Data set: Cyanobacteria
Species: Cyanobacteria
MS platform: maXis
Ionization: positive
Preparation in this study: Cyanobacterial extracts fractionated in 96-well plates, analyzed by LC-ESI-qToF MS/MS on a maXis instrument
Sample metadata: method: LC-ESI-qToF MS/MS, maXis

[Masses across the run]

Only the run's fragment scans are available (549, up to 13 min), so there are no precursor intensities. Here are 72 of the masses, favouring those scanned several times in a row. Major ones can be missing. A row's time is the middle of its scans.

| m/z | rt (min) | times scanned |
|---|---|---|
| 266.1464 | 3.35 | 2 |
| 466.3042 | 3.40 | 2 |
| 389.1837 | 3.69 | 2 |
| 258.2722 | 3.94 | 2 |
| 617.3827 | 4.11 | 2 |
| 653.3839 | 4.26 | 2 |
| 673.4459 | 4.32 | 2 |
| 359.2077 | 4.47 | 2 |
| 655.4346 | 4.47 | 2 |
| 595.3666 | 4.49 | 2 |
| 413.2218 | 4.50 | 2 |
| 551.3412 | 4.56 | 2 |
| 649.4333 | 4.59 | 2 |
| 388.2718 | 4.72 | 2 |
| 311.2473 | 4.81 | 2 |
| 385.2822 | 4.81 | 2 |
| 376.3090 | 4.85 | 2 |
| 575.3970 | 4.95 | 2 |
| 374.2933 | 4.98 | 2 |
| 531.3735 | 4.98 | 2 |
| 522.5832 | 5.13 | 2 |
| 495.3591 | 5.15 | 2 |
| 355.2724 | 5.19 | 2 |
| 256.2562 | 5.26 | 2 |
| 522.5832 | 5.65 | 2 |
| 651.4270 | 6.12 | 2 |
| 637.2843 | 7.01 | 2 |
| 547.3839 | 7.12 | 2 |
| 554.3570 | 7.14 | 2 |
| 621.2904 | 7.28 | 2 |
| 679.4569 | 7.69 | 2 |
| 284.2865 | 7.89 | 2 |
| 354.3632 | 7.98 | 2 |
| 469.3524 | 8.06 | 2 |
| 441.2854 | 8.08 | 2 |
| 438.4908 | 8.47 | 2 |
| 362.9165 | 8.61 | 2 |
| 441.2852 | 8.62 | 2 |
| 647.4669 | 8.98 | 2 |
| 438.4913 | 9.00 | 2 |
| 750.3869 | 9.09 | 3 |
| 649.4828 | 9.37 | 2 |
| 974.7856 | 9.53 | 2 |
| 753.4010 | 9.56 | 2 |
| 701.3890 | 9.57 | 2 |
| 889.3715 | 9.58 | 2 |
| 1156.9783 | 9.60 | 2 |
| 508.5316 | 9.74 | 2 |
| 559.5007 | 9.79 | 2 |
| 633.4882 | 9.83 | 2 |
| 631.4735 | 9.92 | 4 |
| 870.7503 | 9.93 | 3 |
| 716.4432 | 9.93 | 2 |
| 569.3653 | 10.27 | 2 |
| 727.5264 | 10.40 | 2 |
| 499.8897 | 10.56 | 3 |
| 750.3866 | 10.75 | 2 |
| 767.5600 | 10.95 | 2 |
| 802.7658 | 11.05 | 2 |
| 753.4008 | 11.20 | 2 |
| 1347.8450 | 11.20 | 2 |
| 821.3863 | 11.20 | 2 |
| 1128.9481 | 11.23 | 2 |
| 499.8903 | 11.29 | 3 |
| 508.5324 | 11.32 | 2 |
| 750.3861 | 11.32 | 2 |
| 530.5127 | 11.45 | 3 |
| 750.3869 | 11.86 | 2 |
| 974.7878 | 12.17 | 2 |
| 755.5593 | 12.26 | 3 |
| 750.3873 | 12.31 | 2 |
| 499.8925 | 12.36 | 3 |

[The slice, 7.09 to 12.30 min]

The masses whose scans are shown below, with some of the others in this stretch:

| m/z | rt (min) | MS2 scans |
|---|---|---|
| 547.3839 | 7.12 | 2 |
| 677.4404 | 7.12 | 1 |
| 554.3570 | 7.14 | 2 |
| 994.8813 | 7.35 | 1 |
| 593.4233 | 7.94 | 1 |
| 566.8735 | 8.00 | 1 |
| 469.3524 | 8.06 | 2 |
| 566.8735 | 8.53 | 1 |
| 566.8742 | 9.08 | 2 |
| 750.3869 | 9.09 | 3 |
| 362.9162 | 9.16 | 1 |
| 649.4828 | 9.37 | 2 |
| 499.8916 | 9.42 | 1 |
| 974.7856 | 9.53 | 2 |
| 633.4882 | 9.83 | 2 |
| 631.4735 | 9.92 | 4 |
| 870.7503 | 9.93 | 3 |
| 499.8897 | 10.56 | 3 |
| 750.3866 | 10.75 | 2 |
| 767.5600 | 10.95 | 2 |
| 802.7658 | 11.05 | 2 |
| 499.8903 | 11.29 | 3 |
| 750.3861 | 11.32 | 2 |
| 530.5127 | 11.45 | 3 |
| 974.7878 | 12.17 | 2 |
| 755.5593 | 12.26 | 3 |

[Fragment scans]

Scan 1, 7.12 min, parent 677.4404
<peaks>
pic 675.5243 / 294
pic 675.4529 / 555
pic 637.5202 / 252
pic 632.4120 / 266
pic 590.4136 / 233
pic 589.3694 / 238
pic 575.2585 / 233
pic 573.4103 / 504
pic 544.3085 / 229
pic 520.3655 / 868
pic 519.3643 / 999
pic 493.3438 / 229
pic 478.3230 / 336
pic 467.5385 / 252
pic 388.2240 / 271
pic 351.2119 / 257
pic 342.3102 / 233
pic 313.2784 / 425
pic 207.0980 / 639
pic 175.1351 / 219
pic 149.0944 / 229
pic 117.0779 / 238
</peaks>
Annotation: Best ion formula, uncertain: C40H62NaO7+. Another ion of the same compound would help confirm this. (p = 0.56).
Annotated peaks: 493.3438 C27H50NaO6+; 207.0980 C10H16NaO3+

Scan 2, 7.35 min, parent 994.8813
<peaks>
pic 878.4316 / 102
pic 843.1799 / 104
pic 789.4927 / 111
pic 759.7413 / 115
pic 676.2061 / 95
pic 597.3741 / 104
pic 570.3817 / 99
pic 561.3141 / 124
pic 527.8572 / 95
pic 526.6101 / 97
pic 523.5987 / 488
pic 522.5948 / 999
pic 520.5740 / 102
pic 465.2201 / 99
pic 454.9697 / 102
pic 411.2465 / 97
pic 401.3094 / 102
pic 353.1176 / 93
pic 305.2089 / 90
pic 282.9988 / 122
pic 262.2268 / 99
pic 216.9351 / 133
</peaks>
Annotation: Best ion formula, uncertain: C64H116NO6+. Much of the strong signal is not assigned to this ion.

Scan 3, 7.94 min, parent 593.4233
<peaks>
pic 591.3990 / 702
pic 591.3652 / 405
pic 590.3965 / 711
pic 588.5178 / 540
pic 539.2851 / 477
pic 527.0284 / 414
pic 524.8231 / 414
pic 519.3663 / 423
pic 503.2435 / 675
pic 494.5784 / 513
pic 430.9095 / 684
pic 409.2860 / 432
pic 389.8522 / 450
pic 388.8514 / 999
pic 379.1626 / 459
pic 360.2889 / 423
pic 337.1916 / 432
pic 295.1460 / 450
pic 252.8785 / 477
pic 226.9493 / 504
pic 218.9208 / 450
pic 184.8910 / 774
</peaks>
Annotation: Best ion formula, uncertain: C35H59O7+. What was isolated is the M+2 isotope of that ion.

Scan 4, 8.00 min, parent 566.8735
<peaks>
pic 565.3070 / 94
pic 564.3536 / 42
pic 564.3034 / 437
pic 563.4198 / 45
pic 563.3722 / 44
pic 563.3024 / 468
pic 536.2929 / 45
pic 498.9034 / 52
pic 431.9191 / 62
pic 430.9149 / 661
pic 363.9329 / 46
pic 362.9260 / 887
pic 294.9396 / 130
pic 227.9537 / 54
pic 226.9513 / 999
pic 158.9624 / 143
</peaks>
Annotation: Reads as inorganic or metal-containing ion. (p = 0.80)

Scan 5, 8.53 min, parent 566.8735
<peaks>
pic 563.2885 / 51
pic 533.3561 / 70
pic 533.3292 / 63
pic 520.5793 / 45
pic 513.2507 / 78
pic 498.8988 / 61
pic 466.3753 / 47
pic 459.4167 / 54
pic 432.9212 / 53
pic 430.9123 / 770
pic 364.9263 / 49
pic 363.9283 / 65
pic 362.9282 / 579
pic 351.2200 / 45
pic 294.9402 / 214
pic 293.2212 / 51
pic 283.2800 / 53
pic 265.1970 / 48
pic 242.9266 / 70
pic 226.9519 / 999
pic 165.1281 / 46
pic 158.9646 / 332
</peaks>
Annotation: Reads as inorganic or metal-containing ion. (p = 0.80)

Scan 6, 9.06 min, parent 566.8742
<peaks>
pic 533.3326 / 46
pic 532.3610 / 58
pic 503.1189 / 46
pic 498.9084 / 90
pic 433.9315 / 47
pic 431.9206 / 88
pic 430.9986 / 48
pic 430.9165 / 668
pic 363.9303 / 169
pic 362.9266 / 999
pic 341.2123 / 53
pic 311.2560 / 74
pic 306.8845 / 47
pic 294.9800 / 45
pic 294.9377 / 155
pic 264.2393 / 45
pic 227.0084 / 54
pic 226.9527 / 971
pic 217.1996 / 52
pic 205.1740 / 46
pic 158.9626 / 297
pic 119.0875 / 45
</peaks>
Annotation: Reads as inorganic or metal-containing ion. (p = 0.80)

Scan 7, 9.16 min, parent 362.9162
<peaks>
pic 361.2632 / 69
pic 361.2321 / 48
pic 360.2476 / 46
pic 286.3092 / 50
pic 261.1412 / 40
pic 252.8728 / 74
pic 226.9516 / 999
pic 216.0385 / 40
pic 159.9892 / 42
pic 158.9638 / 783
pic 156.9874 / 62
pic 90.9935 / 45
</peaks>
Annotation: Reads as inorganic or metal-containing ion. (p = 0.80)

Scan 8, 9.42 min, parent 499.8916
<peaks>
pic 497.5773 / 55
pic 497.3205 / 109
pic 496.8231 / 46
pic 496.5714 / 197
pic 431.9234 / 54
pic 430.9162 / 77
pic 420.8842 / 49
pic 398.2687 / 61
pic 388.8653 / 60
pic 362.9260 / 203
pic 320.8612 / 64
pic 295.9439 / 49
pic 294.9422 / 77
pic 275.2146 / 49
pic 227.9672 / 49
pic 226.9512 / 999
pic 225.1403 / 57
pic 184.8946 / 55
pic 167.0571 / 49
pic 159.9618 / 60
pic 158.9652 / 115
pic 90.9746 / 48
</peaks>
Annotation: Reads as inorganic or metal-containing ion. (p = 0.80)

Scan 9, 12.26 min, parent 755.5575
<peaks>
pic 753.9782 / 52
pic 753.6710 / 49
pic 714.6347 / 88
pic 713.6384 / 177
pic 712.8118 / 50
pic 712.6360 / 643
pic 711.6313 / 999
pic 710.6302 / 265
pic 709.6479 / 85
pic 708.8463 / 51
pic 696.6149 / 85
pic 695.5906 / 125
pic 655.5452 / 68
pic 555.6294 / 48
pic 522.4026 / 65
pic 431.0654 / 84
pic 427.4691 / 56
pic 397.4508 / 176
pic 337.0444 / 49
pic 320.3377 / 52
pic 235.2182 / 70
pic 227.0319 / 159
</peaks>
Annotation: Best ion formula, uncertain: C43H80O8P+. Another ion of the same compound would help confirm this. Much of the strong signal is not assigned to this ion.

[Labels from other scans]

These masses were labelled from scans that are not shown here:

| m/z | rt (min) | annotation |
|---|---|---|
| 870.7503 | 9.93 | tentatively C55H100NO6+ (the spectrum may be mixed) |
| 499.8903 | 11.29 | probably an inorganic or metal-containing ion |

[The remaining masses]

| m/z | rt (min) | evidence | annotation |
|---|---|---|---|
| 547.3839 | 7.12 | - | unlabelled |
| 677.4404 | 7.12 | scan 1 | tentatively C40H62NaO7+ |
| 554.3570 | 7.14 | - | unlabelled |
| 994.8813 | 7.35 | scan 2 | tentatively C64H116NO6+ (the spectrum may be mixed) |
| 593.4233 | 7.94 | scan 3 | perhaps an isotope peak of C35H59O7+ |
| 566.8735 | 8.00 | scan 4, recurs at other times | probably an inorganic or metal-containing ion (perhaps background, or a peak's tail) |
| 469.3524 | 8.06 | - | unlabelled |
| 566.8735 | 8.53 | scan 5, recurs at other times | probably an inorganic or metal-containing ion (perhaps background, or a peak's tail) |
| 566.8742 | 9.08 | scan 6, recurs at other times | probably an inorganic or metal-containing ion (perhaps background, or a peak's tail) |
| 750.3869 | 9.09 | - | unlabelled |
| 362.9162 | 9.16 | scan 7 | probably an inorganic or metal-containing ion |
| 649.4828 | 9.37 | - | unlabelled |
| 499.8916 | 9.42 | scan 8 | probably an inorganic or metal-containing ion |
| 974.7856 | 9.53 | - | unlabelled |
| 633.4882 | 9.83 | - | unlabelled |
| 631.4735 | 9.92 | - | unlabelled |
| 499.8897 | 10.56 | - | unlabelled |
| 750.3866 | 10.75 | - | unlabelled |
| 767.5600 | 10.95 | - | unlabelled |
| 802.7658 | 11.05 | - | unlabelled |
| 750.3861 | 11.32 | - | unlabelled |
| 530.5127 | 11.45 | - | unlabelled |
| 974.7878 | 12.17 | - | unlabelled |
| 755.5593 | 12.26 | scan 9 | tentatively C43H80O8P+ (the spectrum may be mixed) |